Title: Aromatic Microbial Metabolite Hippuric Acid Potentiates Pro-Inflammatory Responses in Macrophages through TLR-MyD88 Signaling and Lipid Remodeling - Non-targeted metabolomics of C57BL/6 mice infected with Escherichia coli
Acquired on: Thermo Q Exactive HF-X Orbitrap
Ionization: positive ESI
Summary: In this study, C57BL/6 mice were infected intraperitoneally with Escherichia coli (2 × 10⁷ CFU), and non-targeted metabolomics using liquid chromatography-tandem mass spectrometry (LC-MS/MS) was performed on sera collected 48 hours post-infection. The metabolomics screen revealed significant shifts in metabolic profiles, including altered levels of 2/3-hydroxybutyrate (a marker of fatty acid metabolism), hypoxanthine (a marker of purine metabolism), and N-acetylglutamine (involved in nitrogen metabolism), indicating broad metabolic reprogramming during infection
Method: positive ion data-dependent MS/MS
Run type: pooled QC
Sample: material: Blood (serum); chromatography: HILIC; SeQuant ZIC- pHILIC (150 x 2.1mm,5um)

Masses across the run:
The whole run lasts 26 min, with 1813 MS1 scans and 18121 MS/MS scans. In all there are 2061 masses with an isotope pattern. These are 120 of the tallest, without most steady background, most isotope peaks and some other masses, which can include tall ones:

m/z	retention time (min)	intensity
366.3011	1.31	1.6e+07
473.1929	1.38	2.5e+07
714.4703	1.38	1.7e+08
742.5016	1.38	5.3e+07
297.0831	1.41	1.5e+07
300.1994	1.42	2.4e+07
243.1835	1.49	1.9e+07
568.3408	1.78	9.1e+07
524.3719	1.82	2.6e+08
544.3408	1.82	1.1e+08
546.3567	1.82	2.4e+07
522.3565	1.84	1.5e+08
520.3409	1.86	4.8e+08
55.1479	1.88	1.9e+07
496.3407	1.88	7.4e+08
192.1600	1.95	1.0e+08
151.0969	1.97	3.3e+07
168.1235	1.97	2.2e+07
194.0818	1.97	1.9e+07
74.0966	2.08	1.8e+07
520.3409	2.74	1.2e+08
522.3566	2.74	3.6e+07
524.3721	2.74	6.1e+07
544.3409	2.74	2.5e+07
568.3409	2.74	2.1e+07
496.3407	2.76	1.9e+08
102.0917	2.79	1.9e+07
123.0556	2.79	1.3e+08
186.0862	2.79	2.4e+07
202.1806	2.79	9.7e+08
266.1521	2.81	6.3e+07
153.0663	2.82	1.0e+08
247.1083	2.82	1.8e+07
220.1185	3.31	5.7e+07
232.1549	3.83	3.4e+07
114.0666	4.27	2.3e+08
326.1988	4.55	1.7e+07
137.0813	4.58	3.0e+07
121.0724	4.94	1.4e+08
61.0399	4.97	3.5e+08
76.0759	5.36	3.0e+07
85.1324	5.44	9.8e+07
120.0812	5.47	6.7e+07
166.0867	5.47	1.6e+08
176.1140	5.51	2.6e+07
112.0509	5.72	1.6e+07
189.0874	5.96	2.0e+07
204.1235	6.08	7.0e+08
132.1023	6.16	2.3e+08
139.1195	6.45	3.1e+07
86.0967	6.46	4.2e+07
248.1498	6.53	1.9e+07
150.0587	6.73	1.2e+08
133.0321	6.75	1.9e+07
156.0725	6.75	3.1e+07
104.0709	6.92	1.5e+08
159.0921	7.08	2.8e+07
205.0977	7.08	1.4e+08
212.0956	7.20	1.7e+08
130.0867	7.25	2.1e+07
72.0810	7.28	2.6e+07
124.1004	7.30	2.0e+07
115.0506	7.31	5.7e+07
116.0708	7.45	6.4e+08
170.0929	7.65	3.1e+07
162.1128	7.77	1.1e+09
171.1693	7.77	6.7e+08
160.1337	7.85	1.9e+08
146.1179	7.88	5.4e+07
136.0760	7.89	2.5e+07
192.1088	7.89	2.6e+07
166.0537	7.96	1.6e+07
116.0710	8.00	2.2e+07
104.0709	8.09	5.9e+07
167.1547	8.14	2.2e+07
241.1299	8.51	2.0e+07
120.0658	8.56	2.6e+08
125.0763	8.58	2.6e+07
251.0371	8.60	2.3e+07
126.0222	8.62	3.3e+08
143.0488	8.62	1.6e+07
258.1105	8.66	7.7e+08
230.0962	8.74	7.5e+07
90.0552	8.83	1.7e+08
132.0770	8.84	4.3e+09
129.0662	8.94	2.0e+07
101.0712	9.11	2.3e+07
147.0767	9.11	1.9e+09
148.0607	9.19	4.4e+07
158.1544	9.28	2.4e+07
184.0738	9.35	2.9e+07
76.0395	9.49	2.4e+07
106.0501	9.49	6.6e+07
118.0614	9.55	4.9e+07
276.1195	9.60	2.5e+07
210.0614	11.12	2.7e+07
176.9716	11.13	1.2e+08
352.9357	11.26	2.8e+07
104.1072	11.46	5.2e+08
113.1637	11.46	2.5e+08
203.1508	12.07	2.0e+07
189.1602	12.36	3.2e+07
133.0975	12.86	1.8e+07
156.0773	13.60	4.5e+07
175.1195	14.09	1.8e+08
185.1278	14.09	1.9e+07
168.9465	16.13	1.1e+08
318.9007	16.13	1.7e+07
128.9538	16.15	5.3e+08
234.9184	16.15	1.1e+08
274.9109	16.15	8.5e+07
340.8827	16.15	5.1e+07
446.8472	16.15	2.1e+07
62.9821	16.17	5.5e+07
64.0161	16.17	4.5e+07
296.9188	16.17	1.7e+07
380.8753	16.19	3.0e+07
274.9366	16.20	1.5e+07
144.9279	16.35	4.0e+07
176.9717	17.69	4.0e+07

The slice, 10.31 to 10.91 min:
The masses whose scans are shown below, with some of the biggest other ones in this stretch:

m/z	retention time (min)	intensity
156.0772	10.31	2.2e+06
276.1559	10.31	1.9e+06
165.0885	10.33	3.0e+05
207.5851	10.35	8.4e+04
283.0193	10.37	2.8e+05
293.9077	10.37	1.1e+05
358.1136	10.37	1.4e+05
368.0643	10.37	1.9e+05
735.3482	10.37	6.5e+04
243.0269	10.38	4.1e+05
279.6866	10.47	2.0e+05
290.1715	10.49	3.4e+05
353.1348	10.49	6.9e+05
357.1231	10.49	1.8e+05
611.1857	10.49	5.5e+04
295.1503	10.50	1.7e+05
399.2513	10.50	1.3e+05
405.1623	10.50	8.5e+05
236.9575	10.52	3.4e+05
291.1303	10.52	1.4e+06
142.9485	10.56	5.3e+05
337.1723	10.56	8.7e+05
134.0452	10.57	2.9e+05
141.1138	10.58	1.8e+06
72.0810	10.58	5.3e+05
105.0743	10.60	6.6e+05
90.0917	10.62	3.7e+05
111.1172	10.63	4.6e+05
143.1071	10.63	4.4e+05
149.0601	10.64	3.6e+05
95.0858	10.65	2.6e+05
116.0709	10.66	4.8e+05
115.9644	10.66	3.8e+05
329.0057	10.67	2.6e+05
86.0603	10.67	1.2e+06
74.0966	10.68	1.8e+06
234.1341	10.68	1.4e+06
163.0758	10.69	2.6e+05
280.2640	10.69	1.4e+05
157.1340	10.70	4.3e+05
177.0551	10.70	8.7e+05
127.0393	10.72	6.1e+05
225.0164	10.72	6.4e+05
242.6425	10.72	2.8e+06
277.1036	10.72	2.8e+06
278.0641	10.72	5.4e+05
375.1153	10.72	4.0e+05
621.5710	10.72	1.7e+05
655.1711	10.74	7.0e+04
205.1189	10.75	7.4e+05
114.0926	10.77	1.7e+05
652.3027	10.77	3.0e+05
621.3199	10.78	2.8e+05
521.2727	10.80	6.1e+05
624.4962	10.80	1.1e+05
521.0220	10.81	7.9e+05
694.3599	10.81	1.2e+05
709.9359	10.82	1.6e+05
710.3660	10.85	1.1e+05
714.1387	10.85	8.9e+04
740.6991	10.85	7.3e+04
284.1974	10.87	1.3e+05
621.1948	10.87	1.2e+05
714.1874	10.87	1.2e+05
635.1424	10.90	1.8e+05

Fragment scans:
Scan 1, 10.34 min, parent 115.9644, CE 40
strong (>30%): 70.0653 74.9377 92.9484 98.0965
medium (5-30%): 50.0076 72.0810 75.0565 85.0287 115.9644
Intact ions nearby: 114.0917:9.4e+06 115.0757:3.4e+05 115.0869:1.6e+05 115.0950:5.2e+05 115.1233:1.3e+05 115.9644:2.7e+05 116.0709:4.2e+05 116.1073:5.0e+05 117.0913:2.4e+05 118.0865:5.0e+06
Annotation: Not annotated. The spectrum may be mixed.

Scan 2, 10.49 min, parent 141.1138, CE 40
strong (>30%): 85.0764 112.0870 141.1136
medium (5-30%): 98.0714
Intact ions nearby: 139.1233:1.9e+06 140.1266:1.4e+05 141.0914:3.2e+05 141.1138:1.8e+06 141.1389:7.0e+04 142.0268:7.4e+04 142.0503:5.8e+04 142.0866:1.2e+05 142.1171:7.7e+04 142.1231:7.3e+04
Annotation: [M+H]+ of C6H12N4; probably Methenamine, C1N2CN3CN1CN(C2)C3 or a near isomer. Estimated probability 0.78.
Structure candidates for C6H12N4 [M+H]+, most likely first:
- Methenamine, C1N2CN3CN1CN(C2)C3, p=15%
- none of these, p=85%
Assigned peaks:
- 141.1136 C6H13N4+ precursor
- 112.0870 C5H10N3+ (loss of CH3N)
- 98.0714 C4H8N3+ (loss of C2H5N)
- 85.0764 C4H9N2+ (loss of C2H4N2)

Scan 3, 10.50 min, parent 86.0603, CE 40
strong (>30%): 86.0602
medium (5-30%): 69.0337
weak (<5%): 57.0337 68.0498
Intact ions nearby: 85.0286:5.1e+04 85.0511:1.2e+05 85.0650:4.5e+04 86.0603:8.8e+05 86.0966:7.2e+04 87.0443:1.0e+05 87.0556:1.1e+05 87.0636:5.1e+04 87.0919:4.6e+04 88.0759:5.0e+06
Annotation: [M+H]+ of C4H7NO; a weak lead is 2-Pyrrolidinone, OC1=NCCC1 or something close to it. Estimated probability 0.65.
Structure candidates, most likely first:
- 2-Pyrrolidinone, OC1=NCCC1 as [M+H]+, p=16%
- gamma-Aminobutyric acid, NCCCC(=O)O as [M+H-H2O]+, p=5%
- none of these, p=79%
Assigned peaks:
- 86.0602 C4H8NO+ precursor
- 69.0337 C4H5O+ (loss of NH3)
- 68.0498 C4H6N+ (loss of H2O)
- 57.0337 C3H5O+ (loss of CH3N)

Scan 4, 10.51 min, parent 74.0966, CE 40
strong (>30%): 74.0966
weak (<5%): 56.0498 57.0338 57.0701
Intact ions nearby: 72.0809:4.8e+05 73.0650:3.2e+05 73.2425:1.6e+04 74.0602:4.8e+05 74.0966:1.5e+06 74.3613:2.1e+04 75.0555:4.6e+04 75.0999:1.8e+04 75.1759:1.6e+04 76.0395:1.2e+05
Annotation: Ion formula probably C4H12N+.

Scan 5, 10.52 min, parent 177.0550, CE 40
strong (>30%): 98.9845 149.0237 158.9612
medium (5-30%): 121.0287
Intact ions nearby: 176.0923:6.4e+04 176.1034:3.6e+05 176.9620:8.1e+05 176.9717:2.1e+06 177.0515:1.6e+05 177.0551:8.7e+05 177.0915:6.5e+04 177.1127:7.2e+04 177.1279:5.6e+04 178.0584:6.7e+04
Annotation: Likely calcium adduct ion: CaC4H13N2O3+. Estimated probability 0.64. The spectrum may be mixed.

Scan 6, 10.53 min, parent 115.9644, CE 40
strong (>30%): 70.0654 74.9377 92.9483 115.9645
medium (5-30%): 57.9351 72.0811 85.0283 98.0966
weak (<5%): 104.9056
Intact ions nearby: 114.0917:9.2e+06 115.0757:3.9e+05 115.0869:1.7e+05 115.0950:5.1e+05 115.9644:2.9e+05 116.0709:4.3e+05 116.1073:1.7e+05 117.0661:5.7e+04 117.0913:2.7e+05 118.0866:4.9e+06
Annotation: Unassigned. The spectrum may be mixed.

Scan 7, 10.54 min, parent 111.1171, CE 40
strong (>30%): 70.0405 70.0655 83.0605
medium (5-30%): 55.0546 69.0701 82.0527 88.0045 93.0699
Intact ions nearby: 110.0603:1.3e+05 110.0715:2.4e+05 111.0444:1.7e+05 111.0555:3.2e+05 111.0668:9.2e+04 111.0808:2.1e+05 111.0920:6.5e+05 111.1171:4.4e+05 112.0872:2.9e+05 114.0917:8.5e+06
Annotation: Low-mass fragments fit 69.0701 C5H9+, 55.0546 C4H7+. The spectrum may be mixed.

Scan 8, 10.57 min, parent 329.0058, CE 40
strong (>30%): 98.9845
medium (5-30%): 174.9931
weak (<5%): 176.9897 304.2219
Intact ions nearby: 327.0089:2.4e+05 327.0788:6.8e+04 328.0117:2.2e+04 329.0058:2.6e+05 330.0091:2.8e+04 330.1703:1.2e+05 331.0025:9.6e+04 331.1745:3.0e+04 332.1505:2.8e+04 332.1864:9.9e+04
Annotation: Ion formula probably C9H19Cl3O4P+. Estimated probability 0.86. Class: Organic phosphoric acids and derivatives. The selected precursor is its M+2 isotope peak.

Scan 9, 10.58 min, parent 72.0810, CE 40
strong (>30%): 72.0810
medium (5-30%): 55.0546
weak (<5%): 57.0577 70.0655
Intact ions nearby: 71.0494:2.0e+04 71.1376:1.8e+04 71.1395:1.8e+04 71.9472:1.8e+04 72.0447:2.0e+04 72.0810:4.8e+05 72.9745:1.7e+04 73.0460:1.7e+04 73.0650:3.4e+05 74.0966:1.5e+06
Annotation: Ion formula C4H10N+; adduct and structure open. Estimated probability 1.00.
Assigned peaks:
- 72.0810 C4H10N+ precursor
- 55.0546 C4H7+ (loss of NH3)

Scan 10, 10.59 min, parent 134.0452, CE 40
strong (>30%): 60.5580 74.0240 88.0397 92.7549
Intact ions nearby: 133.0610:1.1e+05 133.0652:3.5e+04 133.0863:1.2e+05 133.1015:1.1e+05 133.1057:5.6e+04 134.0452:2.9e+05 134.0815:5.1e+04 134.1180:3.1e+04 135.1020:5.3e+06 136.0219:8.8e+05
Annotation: [M+H]+ of C4H7NO4; probably Aspartic acid, NC(CC(=O)O)C(=O)O or a near isomer. Estimated probability 0.81. Class: Carboxylic acids and derivatives.
Structure candidates for C4H7NO4 [M+H]+, most likely first:
- Aspartic acid, NC(CC(=O)O)C(=O)O, p=46%
- none of these, p=54%
Assigned peaks:
- 88.0397 C3H6NO2+ (loss of CH2O2)
- 74.0240 C2H4NO2+ (loss of C2H4O2)

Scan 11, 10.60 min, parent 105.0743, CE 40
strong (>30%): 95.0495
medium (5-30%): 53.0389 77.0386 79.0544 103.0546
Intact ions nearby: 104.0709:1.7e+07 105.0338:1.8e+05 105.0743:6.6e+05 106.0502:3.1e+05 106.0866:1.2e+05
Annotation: Ion formula probably C4H10NO2+. The selected precursor is its M+1 isotope peak.

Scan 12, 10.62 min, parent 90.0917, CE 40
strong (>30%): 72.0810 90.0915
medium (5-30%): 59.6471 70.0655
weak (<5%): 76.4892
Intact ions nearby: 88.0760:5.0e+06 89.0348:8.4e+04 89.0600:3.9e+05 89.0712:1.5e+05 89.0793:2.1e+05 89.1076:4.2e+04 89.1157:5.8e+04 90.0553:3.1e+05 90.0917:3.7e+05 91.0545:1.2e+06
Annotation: Ion formula C4H12NO+; adduct and structure open. Estimated probability 1.00. Class: Organonitrogen compounds. May be an in-source fragment.
Assigned peaks:
- 90.0915 C4H12NO+ precursor
- 72.0810 C4H10N+ (loss of H2O)

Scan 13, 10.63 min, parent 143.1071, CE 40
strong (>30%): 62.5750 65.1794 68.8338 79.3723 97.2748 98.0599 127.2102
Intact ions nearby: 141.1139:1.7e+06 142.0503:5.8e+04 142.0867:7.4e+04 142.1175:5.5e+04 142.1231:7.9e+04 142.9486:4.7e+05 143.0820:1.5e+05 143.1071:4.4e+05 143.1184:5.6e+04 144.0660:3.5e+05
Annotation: Ion formula C8H15O2+; adduct and structure open. A better scan would help confirm this. Much of the strong signal is not assigned to this ion. The spectrum may be mixed.

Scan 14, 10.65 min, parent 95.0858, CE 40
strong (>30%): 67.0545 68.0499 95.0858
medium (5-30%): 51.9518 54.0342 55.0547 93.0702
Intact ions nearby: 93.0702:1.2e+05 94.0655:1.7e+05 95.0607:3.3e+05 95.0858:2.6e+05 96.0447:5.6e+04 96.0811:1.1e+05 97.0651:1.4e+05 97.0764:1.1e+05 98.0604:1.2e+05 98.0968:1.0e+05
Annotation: Ion formula C7H11+; adduct and structure open. May be an in-source fragment. Estimated probability 0.99.
Assigned peaks:
- 95.0858 C7H11+ precursor
- 67.0545 C5H7+ (loss of C2H4)
- 55.0547 C4H7+ (loss of C3H4)

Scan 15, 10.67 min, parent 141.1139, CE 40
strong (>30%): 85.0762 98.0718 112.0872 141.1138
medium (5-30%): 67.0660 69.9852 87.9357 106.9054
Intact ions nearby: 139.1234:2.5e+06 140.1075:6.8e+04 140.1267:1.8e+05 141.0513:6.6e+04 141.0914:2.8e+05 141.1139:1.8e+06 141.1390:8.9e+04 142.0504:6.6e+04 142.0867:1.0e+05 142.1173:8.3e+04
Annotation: [M+H]+ of C6H12N4; probably Methenamine, C1N2CN3CN1CN(C2)C3 or a near isomer. Estimated probability 0.79.
Structure candidates for C6H12N4 [M+H]+, most likely first:
- Methenamine, C1N2CN3CN1CN(C2)C3, p=15%
- none of these, p=85%
Assigned peaks:
- 141.1138 C6H13N4+ precursor
- 112.0872 C5H10N3+ (loss of CH3N)
- 98.0718 C4H8N3+ (loss of C2H5N)
- 85.0762 C4H9N2+ (loss of C2H4N2)

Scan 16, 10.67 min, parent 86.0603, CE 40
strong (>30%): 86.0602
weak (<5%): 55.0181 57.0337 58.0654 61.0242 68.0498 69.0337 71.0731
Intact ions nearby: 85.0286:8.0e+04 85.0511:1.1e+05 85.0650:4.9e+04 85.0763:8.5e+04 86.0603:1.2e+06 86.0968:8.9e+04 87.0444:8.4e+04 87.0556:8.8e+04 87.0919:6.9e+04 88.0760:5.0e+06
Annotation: Ion formula C4H8NO+; adduct and structure open. Estimated probability 1.00.
Assigned peaks:
- 86.0602 C4H8NO+ precursor
- 69.0337 C4H5O+ (loss of NH3)
- 68.0498 C4H6N+ (loss of H2O)
- 58.0654 C3H8N+ (loss of CO)
- 57.0337 C3H5O+ (loss of CH3N)
- 55.0181 C3H3O+ (loss of CH5N)

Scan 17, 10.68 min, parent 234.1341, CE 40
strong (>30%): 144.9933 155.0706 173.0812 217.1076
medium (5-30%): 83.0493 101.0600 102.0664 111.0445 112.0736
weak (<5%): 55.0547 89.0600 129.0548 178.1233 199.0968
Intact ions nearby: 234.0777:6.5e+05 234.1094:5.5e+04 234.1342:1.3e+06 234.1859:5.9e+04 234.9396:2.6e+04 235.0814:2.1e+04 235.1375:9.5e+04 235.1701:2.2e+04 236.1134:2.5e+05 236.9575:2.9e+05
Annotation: Ion formula C10H20NO5+; adduct and structure open. Estimated probability 1.00.
Assigned peaks:
- 217.1076 C10H17O5+ (loss of NH3)
- 173.0812 C8H13O4+ (loss of C2H7NO)
- 155.0706 C8H11O3+
- 111.0445 C6H7O2+
- 101.0600 C5H9O2+
- 89.0600 C4H9O2+
- 83.0493 C5H7O+

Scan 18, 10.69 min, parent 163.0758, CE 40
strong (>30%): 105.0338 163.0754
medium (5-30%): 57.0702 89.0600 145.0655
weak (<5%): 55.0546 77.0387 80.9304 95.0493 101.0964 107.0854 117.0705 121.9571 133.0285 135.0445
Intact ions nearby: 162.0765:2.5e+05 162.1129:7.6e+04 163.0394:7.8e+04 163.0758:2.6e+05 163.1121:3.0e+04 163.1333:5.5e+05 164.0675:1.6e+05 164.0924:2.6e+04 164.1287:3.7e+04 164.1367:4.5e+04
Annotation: Ion formula C10H11O2+; adduct and structure open. Estimated probability 1.00.
Structure candidates for C10H10O2 [M+H]+, most likely first:
- Benzoylacetone, CC(=O)CC(=O)c1ccccc1, p=48%
- Allyl benzoate, C=CCOC(=O)c1ccccc1, p=10%
- none of these, p=42%
Assigned peaks:
- 163.0754 C10H11O2+ precursor
- 145.0655 C10H9O+ (loss of H2O)
- 133.0285 C8H5O2+ (loss of C2H6)
- 117.0705 C9H9+ (loss of CH2O2)
- 107.0854 C8H11+ (loss of C2O2)
- 105.0338 C7H5O+ (loss of C3H6O)
- 95.0493 C6H7O+ (loss of C4H4O)

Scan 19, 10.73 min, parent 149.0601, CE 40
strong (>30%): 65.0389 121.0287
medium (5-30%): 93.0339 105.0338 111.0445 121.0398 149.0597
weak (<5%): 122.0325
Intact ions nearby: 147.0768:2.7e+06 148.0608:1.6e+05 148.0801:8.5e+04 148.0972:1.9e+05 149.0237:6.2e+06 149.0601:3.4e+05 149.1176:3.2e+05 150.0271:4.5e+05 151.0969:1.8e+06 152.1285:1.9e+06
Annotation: Ion formula C9H9O2+; adduct and structure open. Estimated probability 1.00.
Structure candidates for C9H10O3 [M+H-H2O]+, most likely first:
- Ethyl salicylate, CCOC(=O)c1ccccc1O, p=20%
- 2-Ethoxybenzoic acid, CCOc1ccccc1C(=O)O, p=3%
- none of these, p=77%
Assigned peaks:
- 149.0597 C9H9O2+ precursor
- 121.0287 C7H5O2+ (loss of C2H4)
- 111.0445 C6H7O2+ (loss of C3H2)
- 105.0338 C7H5O+ (loss of C2H4O)
- 93.0339 C6H5O+ (loss of C3H4O)
- 65.0389 C5H5+ (loss of C4H4O2)

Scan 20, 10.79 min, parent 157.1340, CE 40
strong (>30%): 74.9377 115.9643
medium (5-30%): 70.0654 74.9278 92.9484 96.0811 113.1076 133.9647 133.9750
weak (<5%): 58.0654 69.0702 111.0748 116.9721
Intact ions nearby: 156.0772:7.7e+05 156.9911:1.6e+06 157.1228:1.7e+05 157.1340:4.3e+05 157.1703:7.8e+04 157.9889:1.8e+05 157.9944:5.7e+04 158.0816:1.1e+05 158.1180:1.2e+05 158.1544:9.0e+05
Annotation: Ion formula C8H17N2O+; adduct and structure open. Another ion of the same compound would help confirm this. Much of the strong signal is not assigned to this ion. The spectrum may be mixed.

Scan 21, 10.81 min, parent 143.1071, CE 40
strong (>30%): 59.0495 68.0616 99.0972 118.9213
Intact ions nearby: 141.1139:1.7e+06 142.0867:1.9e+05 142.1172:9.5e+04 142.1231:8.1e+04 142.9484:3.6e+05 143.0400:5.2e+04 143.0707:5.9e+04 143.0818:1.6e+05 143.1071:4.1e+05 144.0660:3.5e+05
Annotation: Ion formula C8H15O2+; adduct and structure open. Estimated probability 0.95.
Assigned peaks:
- 59.0495 C3H7O+ (loss of C5H8O)

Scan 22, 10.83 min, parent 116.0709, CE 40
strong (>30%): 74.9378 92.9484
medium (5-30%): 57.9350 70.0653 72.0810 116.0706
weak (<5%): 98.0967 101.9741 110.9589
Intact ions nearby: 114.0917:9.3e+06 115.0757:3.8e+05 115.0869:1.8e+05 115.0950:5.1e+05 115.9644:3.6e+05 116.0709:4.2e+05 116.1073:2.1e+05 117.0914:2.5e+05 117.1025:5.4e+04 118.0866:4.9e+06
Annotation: Ion formula C5H10NO2+; adduct and structure open. Much of the strong signal is not assigned to this ion. The spectrum may be mixed.

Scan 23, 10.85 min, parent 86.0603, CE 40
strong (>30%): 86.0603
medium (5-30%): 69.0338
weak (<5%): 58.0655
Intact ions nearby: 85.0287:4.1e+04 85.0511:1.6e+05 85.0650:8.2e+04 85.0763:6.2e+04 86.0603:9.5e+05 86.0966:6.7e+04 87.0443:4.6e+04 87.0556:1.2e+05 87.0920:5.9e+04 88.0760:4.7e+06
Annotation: C4H8NO+; most likely C4H7NO as [M+H]+. No structure assigned. Estimated probability 0.87.
Assigned peaks:
- 86.0603 C4H8NO+ precursor
- 69.0338 C4H5O+ (loss of NH3)
- 58.0655 C3H8N+ (loss of CO)

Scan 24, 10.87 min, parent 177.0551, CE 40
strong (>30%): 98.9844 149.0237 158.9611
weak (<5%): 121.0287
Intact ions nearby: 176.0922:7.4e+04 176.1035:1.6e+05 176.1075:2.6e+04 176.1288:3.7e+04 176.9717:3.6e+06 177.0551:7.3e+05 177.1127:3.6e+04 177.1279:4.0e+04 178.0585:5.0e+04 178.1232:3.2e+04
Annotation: Likely calcium adduct ion: CaC4H13N2O3+. Estimated probability 0.64. The spectrum may be mixed.

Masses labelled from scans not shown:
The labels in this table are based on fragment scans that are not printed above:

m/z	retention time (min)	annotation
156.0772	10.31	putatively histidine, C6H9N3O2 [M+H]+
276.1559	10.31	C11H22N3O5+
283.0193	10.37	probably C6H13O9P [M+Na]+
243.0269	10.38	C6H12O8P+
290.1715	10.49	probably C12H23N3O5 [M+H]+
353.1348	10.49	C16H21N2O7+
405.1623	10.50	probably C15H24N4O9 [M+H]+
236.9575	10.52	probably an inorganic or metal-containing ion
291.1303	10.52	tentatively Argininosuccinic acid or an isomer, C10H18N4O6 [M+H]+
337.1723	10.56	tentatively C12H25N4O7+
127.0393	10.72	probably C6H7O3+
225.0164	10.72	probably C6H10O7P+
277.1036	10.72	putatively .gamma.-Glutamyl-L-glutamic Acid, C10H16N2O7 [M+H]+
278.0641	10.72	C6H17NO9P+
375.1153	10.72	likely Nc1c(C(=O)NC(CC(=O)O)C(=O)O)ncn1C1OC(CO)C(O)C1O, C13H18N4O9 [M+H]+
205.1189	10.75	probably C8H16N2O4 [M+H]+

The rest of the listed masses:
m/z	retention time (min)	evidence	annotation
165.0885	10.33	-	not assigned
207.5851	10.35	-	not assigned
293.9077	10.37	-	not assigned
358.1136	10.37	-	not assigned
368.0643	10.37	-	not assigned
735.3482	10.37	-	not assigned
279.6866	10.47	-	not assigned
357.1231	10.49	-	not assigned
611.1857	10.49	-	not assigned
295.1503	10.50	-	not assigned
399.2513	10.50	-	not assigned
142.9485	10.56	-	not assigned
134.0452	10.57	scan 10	likely Aspartic acid or an isomer, C4H7NO4 [M+H]+
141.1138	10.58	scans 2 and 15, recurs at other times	likely Methenamine or an isomer, C6H12N4 [M+H]+, usually a lab contaminant (perhaps background, or a peak's tail)
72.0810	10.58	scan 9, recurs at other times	C4H10N+ (perhaps background, or a peak's tail)
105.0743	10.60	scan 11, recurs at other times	perhaps an isotope peak of C4H10NO2+ (perhaps background, or a peak's tail)
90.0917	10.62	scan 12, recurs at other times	C4H12NO+ (perhaps background, or a peak's tail)
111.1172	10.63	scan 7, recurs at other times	not assigned (perhaps background, or a peak's tail)
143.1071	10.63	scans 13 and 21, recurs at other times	probably C8H15O2+ (the spectrum may be mixed) (perhaps background, or a peak's tail)
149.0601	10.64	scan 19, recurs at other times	C9H9O2+ (perhaps background, or a peak's tail)
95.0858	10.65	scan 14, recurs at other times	C7H11+ (perhaps background, or a peak's tail)
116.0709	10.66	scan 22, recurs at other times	probably C5H10NO2+ (the spectrum may be mixed) (perhaps background, or a peak's tail)
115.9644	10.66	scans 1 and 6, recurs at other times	not assigned (perhaps background, or a peak's tail)
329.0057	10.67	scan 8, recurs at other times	perhaps an isotope peak of C9H19Cl3O4P+ (perhaps background, or a peak's tail)
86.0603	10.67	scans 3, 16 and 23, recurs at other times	tentatively 2-Pyrrolidinone or an isomer, C4H7NO [M+H]+ (perhaps background, or a peak's tail)
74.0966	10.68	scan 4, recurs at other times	tentatively C4H12N+ (perhaps background, or a peak's tail)
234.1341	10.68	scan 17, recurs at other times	C10H20NO5+ (perhaps background, or a peak's tail)
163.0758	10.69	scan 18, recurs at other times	C10H11O2+ (perhaps background, or a peak's tail)
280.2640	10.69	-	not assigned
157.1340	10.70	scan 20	probably C8H17N2O+ (the spectrum may be mixed)
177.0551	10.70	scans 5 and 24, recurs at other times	probably a calcium adduct ion (perhaps background, or a peak's tail)
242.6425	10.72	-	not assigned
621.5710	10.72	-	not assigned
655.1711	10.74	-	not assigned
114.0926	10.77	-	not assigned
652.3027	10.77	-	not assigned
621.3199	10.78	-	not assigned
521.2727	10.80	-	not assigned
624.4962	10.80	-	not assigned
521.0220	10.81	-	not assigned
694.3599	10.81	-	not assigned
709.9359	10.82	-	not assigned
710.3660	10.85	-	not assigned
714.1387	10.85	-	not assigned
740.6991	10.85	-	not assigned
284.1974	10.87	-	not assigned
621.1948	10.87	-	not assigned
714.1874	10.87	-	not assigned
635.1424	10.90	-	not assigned